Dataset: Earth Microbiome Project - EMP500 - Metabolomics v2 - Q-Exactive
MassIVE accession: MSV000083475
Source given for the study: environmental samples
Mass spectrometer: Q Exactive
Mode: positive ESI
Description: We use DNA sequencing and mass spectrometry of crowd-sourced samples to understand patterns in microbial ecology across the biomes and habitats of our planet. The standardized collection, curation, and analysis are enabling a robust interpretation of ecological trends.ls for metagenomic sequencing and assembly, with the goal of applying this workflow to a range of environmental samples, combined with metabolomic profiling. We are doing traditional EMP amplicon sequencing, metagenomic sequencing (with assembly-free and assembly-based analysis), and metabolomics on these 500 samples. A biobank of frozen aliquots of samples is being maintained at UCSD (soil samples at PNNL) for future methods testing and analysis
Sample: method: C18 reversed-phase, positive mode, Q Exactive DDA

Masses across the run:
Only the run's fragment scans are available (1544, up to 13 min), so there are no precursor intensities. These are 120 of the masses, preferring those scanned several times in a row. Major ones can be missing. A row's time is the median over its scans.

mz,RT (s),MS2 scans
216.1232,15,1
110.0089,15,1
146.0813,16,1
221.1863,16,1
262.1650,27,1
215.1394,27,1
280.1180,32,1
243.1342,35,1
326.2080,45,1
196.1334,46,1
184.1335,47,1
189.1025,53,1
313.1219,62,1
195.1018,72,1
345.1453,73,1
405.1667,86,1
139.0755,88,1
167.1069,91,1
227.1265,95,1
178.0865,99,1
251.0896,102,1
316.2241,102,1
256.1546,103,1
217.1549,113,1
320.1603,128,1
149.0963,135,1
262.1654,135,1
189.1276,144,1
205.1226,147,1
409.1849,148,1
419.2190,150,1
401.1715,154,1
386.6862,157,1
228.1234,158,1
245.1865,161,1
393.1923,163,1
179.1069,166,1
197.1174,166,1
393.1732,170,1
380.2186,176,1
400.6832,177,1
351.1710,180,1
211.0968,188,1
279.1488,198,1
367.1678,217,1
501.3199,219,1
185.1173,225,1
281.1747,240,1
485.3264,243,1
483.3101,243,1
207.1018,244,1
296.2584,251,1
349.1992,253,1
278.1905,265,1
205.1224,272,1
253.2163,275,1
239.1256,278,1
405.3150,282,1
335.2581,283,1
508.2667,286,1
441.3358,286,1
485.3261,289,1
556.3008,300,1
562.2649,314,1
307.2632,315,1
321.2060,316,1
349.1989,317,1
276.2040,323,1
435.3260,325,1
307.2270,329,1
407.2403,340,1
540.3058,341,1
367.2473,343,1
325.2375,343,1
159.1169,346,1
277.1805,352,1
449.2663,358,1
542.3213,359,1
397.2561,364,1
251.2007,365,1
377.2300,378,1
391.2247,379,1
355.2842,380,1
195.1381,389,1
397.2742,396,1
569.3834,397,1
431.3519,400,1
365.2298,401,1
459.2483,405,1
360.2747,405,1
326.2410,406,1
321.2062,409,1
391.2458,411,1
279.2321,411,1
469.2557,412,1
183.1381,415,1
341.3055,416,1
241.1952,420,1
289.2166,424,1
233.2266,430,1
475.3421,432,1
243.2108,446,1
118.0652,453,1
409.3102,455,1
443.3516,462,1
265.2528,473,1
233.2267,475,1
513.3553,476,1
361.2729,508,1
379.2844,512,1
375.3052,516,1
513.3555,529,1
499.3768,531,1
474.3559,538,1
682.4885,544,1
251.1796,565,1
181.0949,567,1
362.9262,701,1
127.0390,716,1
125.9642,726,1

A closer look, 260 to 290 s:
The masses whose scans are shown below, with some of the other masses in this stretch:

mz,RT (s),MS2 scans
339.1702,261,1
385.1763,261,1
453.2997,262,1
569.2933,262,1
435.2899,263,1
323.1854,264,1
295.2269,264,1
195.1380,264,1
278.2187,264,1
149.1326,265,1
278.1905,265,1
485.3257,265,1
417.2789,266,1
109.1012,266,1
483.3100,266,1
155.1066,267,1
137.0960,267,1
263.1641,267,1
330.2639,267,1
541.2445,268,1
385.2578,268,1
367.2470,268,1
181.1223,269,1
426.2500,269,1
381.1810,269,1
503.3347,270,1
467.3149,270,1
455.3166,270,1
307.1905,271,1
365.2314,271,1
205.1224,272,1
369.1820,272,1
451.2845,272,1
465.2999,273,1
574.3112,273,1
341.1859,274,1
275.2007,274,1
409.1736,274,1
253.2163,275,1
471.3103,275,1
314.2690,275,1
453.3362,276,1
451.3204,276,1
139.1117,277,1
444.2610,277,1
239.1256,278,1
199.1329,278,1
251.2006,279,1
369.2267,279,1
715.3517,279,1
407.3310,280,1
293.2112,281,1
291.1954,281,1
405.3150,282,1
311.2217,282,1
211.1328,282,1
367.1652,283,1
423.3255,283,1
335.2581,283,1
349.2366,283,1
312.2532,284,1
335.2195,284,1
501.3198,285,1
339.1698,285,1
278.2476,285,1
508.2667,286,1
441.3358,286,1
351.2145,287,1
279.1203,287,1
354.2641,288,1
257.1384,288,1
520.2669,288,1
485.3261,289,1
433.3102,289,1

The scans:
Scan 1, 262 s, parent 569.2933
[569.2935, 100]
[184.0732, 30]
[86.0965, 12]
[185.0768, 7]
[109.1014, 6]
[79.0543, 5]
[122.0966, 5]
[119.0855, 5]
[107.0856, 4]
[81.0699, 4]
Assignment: By mass alone: 122.0966 C8H12N+, 119.0855 C9H11+, 109.1014 C8H13+, 107.0856 C8H11+, 86.0965 C5H12N+, 81.0699 C6H9+, 79.0543 C6H7+. No confident formula. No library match.

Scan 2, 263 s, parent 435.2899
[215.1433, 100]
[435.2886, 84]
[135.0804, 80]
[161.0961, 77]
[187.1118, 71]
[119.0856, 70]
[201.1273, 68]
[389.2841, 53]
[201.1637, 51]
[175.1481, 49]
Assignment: Best ion formula, uncertain: C29H39O3+. (p = 0.69).
Fragment ions:
  435.2886 C29H39O3+ precursor
  389.2841 C28H37O+
  215.1433 C15H19O+
  201.1637 C15H21+
  201.1273 C14H17O+
  187.1118 C13H15O+
  175.1481 C13H19+
  161.0961 C11H13O+
  135.0804 C9H11O+
  119.0856 C9H11+

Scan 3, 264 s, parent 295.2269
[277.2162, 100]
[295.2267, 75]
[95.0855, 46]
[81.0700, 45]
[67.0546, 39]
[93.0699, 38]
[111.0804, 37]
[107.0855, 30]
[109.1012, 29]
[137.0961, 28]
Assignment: Ion formula C18H31O3+; adduct and structure open. (p = 1.00).
Fragment ions:
  295.2267 C18H31O3+ precursor
  277.2162 C18H29O2+
  137.0961 C9H13O+
  111.0804 C7H11O+
  109.1012 C8H13+
  107.0855 C8H11+
  95.0855 C7H11+
  93.0699 C7H9+
  81.0700 C6H9+
  67.0546 C5H7+

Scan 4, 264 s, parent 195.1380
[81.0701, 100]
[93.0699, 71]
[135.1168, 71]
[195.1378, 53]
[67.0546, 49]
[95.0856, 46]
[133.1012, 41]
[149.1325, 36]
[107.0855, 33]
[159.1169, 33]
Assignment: Ion formula C12H19O2+; adduct and structure open. (p = 1.00).
Fragment ions:
  195.1378 C12H19O2+ precursor
  159.1169 C12H15+
  149.1325 C11H17+
  107.0855 C8H11+
  95.0856 C7H11+
  93.0699 C7H9+
  81.0701 C6H9+
  67.0546 C5H7+

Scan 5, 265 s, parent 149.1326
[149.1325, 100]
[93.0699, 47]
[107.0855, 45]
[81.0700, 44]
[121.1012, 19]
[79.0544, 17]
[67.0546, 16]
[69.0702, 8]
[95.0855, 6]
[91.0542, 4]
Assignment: Ion formula C11H17+; adduct and structure open. (p = 1.00).
Fragment ions:
  149.1325 C11H17+ precursor
  107.0855 C8H11+
  95.0855 C7H11+
  93.0699 C7H9+
  91.0542 C7H7+
  81.0700 C6H9+
  79.0544 C6H7+
  69.0702 C5H9+
  67.0546 C5H7+

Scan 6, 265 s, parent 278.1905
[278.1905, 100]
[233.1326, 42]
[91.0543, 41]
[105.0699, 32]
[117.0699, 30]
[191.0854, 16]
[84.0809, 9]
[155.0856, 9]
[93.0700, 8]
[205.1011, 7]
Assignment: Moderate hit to Amitriptyline, CN(C)CCC=C1c2ccccc2CCc2ccccc21; C20H23N as [M+H]+. The formula is firmer than the structure.
Fragment ions:
  278.1905 C20H24N+ precursor
  233.1326 C18H17+
  205.1011 C16H13+
  191.0854 C15H11+
  155.0856 C12H11+
  117.0699 C9H9+
  105.0699 C8H9+
  91.0543 C7H7+
  84.0809 C5H10N+

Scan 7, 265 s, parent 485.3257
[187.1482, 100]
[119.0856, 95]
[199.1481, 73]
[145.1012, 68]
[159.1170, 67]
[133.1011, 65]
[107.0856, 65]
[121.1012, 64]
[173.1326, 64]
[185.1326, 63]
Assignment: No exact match. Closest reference: Asiatic Acid, CC1CCC2(C(=O)O)CCC3(C)C(=CCC4C5(C)CC(O)C(O)C(C)(CO)C5CCC43C)C2C1C ([M+H-H2O]+ 471.3469), shifted by +13.9793 (+O -H2). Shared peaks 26, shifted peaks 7. Ion formula C30H45O5+. Suggests CH2 oxidized to a carbonyl. The link is tentative.
Fragment ions:
  199.1481 C15H19+
  187.1482 C14H19+
  173.1326 C13H17+
  159.1170 C12H15+
  145.1012 C11H13+
  119.0856 C9H11+
  107.0856 C8H11+

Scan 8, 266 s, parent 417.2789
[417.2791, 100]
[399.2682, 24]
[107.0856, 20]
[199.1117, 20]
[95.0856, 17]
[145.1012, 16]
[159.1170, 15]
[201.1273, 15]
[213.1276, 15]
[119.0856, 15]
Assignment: Best ion formula, uncertain: C29H37O2+. (p = 0.70).
Fragment ions:
  417.2791 C29H37O2+ precursor
  399.2682 C29H35O+
  213.1276 C15H17O+
  201.1273 C14H17O+
  199.1117 C14H15O+
  159.1170 C12H15+
  145.1012 C11H13+
  119.0856 C9H11+
  107.0856 C8H11+
  95.0856 C7H11+

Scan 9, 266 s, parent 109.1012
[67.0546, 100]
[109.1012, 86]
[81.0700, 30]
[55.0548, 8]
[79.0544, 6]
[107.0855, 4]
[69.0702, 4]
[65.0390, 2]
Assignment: Ion formula C8H13+; adduct and structure open. (p = 1.00).
Fragment ions:
  109.1012 C8H13+ precursor
  81.0700 C6H9+
  79.0544 C6H7+
  69.0702 C5H9+
  67.0546 C5H7+
  55.0548 C4H7+

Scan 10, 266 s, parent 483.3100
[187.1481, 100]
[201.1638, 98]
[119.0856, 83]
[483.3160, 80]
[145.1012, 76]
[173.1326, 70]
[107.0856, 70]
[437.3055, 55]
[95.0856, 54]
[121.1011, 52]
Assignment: Precursor loses CH2O2 to 437.3055. Tentative formulas, best first: C30H43O5+, score 0.88. Under C30H43O5+: assigned ions: 437.3055 C29H41O3+, 201.1638 C15H21+, 187.1481 C14H19+, 173.1326 C13H17+, 145.1012 C11H13+, 119.0856 C9H11+, 107.0856 C8H11+, 95.0856 C7H11+. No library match.

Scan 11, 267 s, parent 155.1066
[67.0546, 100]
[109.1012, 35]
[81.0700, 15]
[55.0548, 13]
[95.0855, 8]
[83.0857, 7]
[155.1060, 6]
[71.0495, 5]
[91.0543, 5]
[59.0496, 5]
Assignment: Ion C9H15O2+, likely [M+H]+ of C9H14O2; structure open. (p = 0.92).
Fragment ions:
  155.1060 C9H15O2+ precursor
  109.1012 C8H13+
  95.0855 C7H11+
  91.0543 C7H7+
  83.0857 C6H11+
  81.0700 C6H9+
  71.0495 C4H7O+
  67.0546 C5H7+
  59.0496 C3H7O+
  55.0548 C4H7+

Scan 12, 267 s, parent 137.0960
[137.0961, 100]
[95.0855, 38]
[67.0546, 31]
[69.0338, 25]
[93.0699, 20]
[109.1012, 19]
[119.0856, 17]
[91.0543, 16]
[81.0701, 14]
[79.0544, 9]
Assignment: Appears at about the same time as scan 11, and the two masses fit one molecule, C9H14O2, as [M+H]+ there and [M+H-H2O]+ here. So this ion is probably C9H13O+.
Fragment ions:
  137.0961 C9H13O+ precursor
  119.0856 C9H11+
  109.1012 C8H13+
  95.0855 C7H11+
  93.0699 C7H9+
  91.0543 C7H7+
  81.0701 C6H9+
  79.0544 C6H7+
  69.0338 C4H5O+
  67.0546 C5H7+

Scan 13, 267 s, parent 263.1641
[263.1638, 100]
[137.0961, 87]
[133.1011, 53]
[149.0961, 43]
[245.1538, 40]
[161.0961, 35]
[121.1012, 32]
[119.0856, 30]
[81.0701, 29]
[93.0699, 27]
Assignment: Ion formula C16H23O3+; adduct and structure open. (p = 1.00).
Fragment ions:
  263.1638 C16H23O3+ precursor
  245.1538 C16H21O2+
  161.0961 C11H13O+
  149.0961 C10H13O+
  137.0961 C9H13O+
  119.0856 C9H11+
  93.0699 C7H9+
  81.0701 C6H9+

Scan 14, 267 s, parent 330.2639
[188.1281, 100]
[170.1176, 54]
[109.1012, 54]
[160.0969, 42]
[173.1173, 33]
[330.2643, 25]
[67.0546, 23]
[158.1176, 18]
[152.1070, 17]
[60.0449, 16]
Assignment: Ion C18H36NO4+, likely [M+H]+ of C18H35NO4; structure open. (p = 0.70).
Fragment ions:
  330.2643 C18H36NO4+ precursor
  188.1281 C9H18NO3+
  173.1173 C9H17O3+
  170.1176 C9H16NO2+
  160.0969 C7H14NO3+
  158.1176 C8H16NO2+
  152.1070 C9H14NO+
  109.1012 C8H13+
  67.0546 C5H7+
  60.0449 C2H6NO+

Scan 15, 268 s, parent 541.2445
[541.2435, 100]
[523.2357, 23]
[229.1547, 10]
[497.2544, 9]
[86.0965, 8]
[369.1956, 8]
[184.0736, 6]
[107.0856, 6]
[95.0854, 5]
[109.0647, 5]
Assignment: Best ion formula, uncertain: C31H33N4O5+. A better scan would help confirm this. (p = 0.76).
Fragment ions:
  541.2435 C31H33N4O5+ precursor
  523.2357 C31H31N4O4+
  497.2544 C30H33N4O3+
  369.1956 C25H25N2O+
  229.1547 C11H21N2O3+
  109.0647 C7H9O+
  107.0856 C8H11+
  95.0854 C7H11+
  86.0965 C5H12N+

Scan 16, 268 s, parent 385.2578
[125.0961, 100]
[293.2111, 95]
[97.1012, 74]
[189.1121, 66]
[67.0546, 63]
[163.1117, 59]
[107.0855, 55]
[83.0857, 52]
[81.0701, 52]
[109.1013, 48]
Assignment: Ion formula C21H37O6+; adduct and structure open. (p = 0.99).
Fragment ions:
  293.2111 C18H29O3+
  189.1121 C9H17O4+
  163.1117 C11H15O+
  125.0961 C8H13O+
  109.1013 C8H13+
  107.0855 C8H11+
  97.1012 C7H13+
  83.0857 C6H11+
  81.0701 C6H9+
  67.0546 C5H7+

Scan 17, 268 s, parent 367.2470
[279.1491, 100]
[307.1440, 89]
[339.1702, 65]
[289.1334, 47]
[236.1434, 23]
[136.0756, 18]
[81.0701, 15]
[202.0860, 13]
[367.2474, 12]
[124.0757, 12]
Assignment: Best ion formula, uncertain: C21H35O5+. A better scan would help confirm this. Some main peaks are unassigned, so the spectrum may be mixed.

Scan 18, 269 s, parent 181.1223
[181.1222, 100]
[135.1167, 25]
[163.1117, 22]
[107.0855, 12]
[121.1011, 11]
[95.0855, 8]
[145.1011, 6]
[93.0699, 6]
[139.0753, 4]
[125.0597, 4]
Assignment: Dihydroactinidiolide, C11H16O2, [M+H]+, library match (level 2). SMILES O1C(=O)C=C2C(C)(C)CCCC12C. Belongs to Benzofurans.
Fragment ions:
  181.1222 C11H17O2+ precursor
  163.1117 C11H15O+
  145.1011 C11H13+
  139.0753 C8H11O2+
  125.0597 C7H9O2+
  107.0855 C8H11+
  95.0855 C7H11+
  93.0699 C7H9+

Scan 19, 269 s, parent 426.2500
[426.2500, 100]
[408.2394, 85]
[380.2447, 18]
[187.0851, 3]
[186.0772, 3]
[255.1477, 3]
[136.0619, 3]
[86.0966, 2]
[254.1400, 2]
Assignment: Ion formula C23H32N5O3+; adduct and structure open. (p = 0.98).
Fragment ions:
  426.2500 C23H32N5O3+ precursor
  408.2394 C23H30N5O2+
  380.2447 C22H30N5O+

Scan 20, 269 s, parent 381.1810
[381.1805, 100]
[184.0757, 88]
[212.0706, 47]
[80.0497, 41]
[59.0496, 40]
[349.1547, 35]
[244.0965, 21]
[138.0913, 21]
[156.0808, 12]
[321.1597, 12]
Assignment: Precursor loses CH4O to 349.1547, C2H4O2 to 321.1597. Tentative formulas, best first: C22H25N2O4+, score 0.86. The first would be C22H24N2O4 as [M+H]+. Under C22H25N2O4+: peaks explained: 349.1547 C21H21N2O3+, 321.1597 C20H21N2O2+, 244.0965 C14H14NO3+, 212.0706 C13H10NO2+, 184.0757 C12H10NO+, 156.0808 C11H10N+, 138.0913 C8H12NO+, 80.0497 C5H6N+, 59.0496 C3H7O+. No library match.

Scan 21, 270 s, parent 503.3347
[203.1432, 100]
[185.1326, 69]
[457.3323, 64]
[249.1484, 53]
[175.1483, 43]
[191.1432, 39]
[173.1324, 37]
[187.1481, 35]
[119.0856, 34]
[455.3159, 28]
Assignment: Ion C30H47O6+, likely [M+H]+ of C30H46O6; structure open. (p = 0.92).
Fragment ions:
  457.3323 C29H45O4+
  455.3159 C29H43O4+
  249.1484 C15H21O3+
  203.1432 C14H19O+
  191.1432 C13H19O+
  187.1481 C14H19+
  185.1326 C14H17+
  175.1483 C13H19+
  173.1324 C13H17+
  119.0856 C9H11+

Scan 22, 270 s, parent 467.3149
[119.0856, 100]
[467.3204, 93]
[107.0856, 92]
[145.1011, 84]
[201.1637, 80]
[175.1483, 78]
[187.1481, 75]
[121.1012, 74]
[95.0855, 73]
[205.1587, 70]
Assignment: Appears at about the same time as scan 21, and together they fit one molecule, C30H46O6, as [M+H]+ there and [M+H-2H2O]+ here. That would make the ion C30H43O4+.
Fragment ions:
  467.3204 C30H43O4+ precursor
  205.1587 C14H21O+
  201.1637 C15H21+
  187.1481 C14H19+
  175.1483 C13H19+
  145.1011 C11H13+
  119.0856 C9H11+
  107.0856 C8H11+
  95.0855 C7H11+

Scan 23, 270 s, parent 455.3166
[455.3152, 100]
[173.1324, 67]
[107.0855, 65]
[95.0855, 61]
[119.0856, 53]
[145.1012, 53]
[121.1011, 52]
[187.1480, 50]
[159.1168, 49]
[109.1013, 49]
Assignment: Level 3: related to the [M+H-H2O]+ ion of enoxolone, CC1(C(=O)O)CCC2(C)CCC3(C)C(=CC(=O)C4C5(C)CCC(O)C(C)(C)C5CCC43C)C2C1, with +O -CH2 (+1.9793 Da). (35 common, 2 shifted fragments) Ion formula C29H43O4+. The link is tentative.
Fragment ions:
  455.3152 C29H43O4+ precursor
  187.1480 C14H19+
  173.1324 C13H17+
  159.1168 C12H15+
  145.1012 C11H13+
  119.0856 C9H11+
  109.1013 C8H13+
  107.0855 C8H11+
  95.0855 C7H11+

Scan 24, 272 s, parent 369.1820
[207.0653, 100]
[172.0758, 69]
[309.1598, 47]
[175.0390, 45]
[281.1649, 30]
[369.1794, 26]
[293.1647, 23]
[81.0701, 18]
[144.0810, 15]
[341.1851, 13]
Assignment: Precursor loses C2H4O2 to 309.1598. By mass alone: 144.0810 C10H10N+, 81.0701 C6H9+. Tentative formulas, best first: C21H25N2O4+, score 0.16. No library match.

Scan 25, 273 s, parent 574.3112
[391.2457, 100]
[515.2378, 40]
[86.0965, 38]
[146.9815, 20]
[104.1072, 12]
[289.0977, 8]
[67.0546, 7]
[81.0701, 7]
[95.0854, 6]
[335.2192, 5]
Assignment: A weak lead: LPC 18:2;O2, C26H50NO9P, [M+Na]+. This ion alone may not settle the call. (p = 0.81).
Fragment ions:
  515.2378 C23H41NaO9P+
  391.2457 C21H36NaO5+
  335.2192 C18H32NaO4+
  146.9815 C2H5NaO4P+
  104.1072 C5H14NO+
  95.0854 C7H11+
  86.0965 C5H12N+
  81.0701 C6H9+
  67.0546 C5H7+

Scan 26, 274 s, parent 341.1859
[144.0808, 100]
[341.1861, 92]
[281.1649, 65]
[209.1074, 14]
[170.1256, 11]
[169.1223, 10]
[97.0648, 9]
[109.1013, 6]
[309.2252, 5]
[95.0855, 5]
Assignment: Ion C20H25N2O3+, likely [M+H]+ of C20H24N2O3; structure open. (p = 0.88).
Fragment ions:
  341.1861 C20H25N2O3+ precursor
  281.1649 C18H21N2O+
  209.1074 C14H13N2+
  169.1223 C10H17O2+
  144.0808 C10H10N+
  109.1013 C8H13+
  97.0648 C6H9O+
  95.0855 C7H11+

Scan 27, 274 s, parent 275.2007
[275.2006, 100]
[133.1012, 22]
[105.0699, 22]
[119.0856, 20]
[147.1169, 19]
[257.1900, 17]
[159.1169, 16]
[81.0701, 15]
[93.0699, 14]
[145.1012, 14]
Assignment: Ion formula C18H27O2+; adduct and structure open. (p = 1.00).
Fragment ions:
  275.2006 C18H27O2+ precursor
  257.1900 C18H25O+
  159.1169 C12H15+
  145.1012 C11H13+
  119.0856 C9H11+
  105.0699 C8H9+
  93.0699 C7H9+
  81.0701 C6H9+

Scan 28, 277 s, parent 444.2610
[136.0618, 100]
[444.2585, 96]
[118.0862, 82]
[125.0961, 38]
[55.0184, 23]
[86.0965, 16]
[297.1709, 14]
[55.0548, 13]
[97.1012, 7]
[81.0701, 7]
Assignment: By mass alone: 136.0618 C5H6N5+, 125.0961 C8H13O+, 118.0862 C5H12NO2+, 97.1012 C7H13+, 86.0965 C5H12N+, 81.0701 C6H9+, 55.0548 C4H7+, 55.0184 C3H3O+. Often a marker: 136.0618 (protonated adenine), 86.0965 (leucine or isoleucine immonium); isomers are possible. Tentative formulas, best first: C23H34N5O4+, score 0.37. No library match.

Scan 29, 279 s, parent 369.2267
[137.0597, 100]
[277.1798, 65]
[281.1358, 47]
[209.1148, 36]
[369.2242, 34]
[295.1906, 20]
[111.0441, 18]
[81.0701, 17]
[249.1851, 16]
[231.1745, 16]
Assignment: Ion C20H33O6+, likely [M+H]+ of C20H32O6; structure open. A better scan would help confirm this. (p = 0.75).
Fragment ions:
  369.2242 C20H33O6+ precursor
  295.1906 C17H27O4+
  277.1798 C17H25O3+
  249.1851 C16H25O2+
  231.1745 C16H23O+
  137.0597 C8H9O2+
  111.0441 C6H7O2+
  81.0701 C6H9+

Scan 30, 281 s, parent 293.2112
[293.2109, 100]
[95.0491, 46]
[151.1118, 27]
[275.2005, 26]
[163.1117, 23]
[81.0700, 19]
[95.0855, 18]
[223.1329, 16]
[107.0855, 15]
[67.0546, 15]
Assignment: Ion formula C18H29O3+; adduct and structure open. (p = 1.00).
Fragment ions:
  293.2109 C18H29O3+ precursor
  275.2005 C18H27O2+
  223.1329 C13H19O3+
  163.1117 C11H15O+
  151.1118 C10H15O+
  107.0855 C8H11+
  95.0855 C7H11+
  95.0491 C6H7O+
  81.0700 C6H9+
  67.0546 C5H7+

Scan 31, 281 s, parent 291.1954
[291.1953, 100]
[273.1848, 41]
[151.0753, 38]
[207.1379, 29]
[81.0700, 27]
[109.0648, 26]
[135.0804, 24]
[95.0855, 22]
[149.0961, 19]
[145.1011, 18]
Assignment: Ion formula C18H27O3+; adduct and structure open. (p = 1.00).
Fragment ions:
  291.1953 C18H27O3+ precursor
  273.1848 C18H25O2+
  207.1379 C13H19O2+
  151.0753 C9H11O2+
  149.0961 C10H13O+
  145.1011 C11H13+
  135.0804 C9H11O+
  109.0648 C7H9O+
  95.0855 C7H11+
  81.0700 C6H9+

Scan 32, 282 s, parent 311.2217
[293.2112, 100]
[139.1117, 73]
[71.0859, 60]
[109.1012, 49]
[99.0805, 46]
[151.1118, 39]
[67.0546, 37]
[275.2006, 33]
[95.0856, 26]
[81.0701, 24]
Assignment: Ion formula C18H31O4+; adduct and structure open. (p = 1.00).
Fragment ions:
  293.2112 C18H29O3+
  275.2006 C18H27O2+
  151.1118 C10H15O+
  139.1117 C9H15O+
  109.1012 C8H13+
  99.0805 C6H11O+
  95.0856 C7H11+
  81.0701 C6H9+
  71.0859 C5H11+
  67.0546 C5H7+

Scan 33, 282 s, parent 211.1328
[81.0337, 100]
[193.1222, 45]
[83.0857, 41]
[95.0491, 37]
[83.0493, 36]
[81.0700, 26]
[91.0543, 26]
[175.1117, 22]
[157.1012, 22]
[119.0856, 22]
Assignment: Ion formula C12H19O3+; adduct and structure open. (p = 1.00).
Fragment ions:
  193.1222 C12H17O2+
  175.1117 C12H15O+
  157.1012 C12H13+
  119.0856 C9H11+
  95.0491 C6H7O+
  91.0543 C7H7+
  83.0857 C6H11+
  83.0493 C5H7O+
  81.0700 C6H9+
  81.0337 C5H5O+

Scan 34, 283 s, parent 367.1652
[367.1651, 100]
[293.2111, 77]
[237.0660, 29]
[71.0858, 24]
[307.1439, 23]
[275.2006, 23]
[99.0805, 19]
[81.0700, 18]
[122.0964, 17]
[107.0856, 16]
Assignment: Best ion formula, uncertain: C21H23N2O4+. This ion alone may not settle the call. (p = 0.84).
Fragment ions:
  367.1651 C21H23N2O4+ precursor
  307.1439 C19H19N2O2+
  237.0660 C14H9N2O2+
  122.0964 C8H12N+
  107.0856 C8H11+
  99.0805 C6H11O+
  81.0700 C6H9+
  71.0858 C5H11+

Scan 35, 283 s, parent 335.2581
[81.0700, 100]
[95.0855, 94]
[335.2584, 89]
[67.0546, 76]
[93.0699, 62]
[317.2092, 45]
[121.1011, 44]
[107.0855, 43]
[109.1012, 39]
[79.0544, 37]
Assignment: Ion formula C21H35O3+; adduct and structure open. (p = 1.00).
Fragment ions:
  335.2584 C21H35O3+ precursor
  109.1012 C8H13+
  107.0855 C8H11+
  95.0855 C7H11+
  93.0699 C7H9+
  81.0700 C6H9+
  79.0544 C6H7+
  67.0546 C5H7+

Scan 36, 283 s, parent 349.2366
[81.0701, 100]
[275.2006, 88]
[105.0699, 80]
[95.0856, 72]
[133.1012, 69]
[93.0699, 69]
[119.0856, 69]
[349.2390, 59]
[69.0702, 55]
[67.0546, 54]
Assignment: Ion formula C21H33O4+; adduct and structure open. (p = 1.00).
Chance of each structure for C21H34O5 [M+H-H2O]+:
  0.21 CCC=CCC1C(=O)C=CC1CCCCCCCC(=O)OCC(O)CO
  0.79 none of these
Fragment ions:
  349.2390 C21H33O4+ precursor
  275.2006 C18H27O2+
  119.0856 C9H11+
  105.0699 C8H9+
  95.0856 C7H11+
  93.0699 C7H9+
  81.0701 C6H9+
  69.0702 C5H9+
  67.0546 C5H7+

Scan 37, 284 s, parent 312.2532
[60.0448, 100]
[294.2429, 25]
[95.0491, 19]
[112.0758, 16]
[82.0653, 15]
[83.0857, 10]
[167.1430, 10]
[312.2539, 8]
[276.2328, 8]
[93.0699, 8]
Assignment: Ion formula C18H34NO3+; adduct and structure open. (p = 0.98).
Fragment ions:
  312.2539 C18H34NO3+ precursor
  294.2429 C18H32NO2+
  276.2328 C18H30NO+
  167.1430 C11H19O+
  112.0758 C6H10NO+
  95.0491 C6H7O+
  93.0699 C7H9+
  83.0857 C6H11+
  82.0653 C5H8N+
  60.0448 C2H6NO+

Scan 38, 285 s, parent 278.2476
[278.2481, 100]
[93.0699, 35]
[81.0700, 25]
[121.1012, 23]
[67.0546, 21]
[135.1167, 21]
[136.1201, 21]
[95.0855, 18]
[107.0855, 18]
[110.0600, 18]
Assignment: Ion formula C18H32NO+; adduct and structure open. (p = 0.98).
Fragment ions:
  278.2481 C18H32NO+ precursor
  110.0600 C6H8NO+
  107.0855 C8H11+
  95.0855 C7H11+
  93.0699 C7H9+
  81.0700 C6H9+
  67.0546 C5H7+

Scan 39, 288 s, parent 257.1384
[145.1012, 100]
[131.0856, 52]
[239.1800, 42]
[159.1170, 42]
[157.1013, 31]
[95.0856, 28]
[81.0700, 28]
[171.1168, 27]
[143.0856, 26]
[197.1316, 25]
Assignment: Best ion formula, uncertain: C13H21O5+. (p = 0.53).
Fragment ions:
  159.1170 C12H15+
  157.1013 C12H13+
  145.1012 C11H13+
  143.0856 C11H11+
  131.0856 C10H11+
  95.0856 C7H11+
  81.0700 C6H9+

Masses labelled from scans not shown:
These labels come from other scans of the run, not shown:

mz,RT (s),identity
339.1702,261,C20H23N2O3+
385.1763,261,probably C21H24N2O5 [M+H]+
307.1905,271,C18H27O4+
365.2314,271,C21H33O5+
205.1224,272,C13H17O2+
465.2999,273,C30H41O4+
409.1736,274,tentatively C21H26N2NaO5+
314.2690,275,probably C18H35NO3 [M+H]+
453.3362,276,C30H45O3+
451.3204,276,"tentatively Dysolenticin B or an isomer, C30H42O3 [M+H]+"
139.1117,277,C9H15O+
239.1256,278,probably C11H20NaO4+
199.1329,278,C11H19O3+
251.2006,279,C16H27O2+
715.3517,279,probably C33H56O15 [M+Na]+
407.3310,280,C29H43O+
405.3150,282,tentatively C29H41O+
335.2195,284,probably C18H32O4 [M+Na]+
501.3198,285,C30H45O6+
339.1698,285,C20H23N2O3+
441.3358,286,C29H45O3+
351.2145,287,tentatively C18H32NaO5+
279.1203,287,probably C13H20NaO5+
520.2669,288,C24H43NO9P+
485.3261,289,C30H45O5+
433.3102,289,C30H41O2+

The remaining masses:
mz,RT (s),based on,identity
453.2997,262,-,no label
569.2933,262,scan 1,no label
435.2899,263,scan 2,tentatively C29H39O3+
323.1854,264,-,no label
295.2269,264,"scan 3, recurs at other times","C18H31O3+ (perhaps background, or a peak's tail)"
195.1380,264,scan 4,C12H19O2+
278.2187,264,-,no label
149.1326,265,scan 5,C11H17+
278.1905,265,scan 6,"tentatively Amitriptyline or an isomer, C20H23N [M+H]+"
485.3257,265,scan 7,C30H45O5+
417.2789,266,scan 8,tentatively C29H37O2+
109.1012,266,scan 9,C8H13+
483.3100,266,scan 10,no label
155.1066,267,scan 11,probably C9H14O2 [M+H]+
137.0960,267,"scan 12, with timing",probably [M+H-H2O]+ of the molecule that gives 155.1066 (C9H14O2)
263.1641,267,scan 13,C16H23O3+
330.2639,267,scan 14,probably C18H35NO4 [M+H]+
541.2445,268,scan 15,tentatively C31H33N4O5+
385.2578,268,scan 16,C21H37O6+
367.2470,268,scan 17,tentatively C21H35O5+ (the spectrum may be mixed)
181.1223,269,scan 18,"putatively Dihydroactinidiolide, C11H16O2 [M+H]+"
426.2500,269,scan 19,C23H32N5O3+
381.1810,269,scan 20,no label
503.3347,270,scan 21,probably C30H46O6 [M+H]+
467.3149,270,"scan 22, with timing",probably [M+H-2H2O]+ of the molecule that gives 503.3347 (C30H46O6)
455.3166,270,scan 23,C29H43O4+
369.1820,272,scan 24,no label
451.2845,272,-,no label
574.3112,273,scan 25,"tentatively LPC 18:2;O2, C26H50NO9P [M+Na]+"
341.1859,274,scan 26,probably C20H24N2O3 [M+H]+
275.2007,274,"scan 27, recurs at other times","C18H27O2+ (perhaps background, or a peak's tail)"
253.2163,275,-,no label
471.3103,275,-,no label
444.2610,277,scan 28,no label
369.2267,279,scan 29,probably C20H32O6 [M+H]+
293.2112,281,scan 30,C18H29O3+
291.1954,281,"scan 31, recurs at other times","C18H27O3+ (perhaps background, or a peak's tail)"
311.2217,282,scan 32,C18H31O4+
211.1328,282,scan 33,C12H19O3+
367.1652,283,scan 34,tentatively C21H23N2O4+
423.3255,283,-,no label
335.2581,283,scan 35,C21H35O3+
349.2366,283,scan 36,C21H33O4+
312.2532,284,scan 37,C18H34NO3+
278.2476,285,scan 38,C18H32NO+
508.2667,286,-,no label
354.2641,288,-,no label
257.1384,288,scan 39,tentatively C13H21O5+

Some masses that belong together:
- At 267 s, 2 masses probably come from one molecule, C9H14O2: 155.1066 [M+H]+ and 137.0960 [M+H-H2O]+.
- At 270 s, 2 masses probably come from one molecule, C30H46O6: 503.3347 [M+H]+ and 467.3149 [M+H-2H2O]+.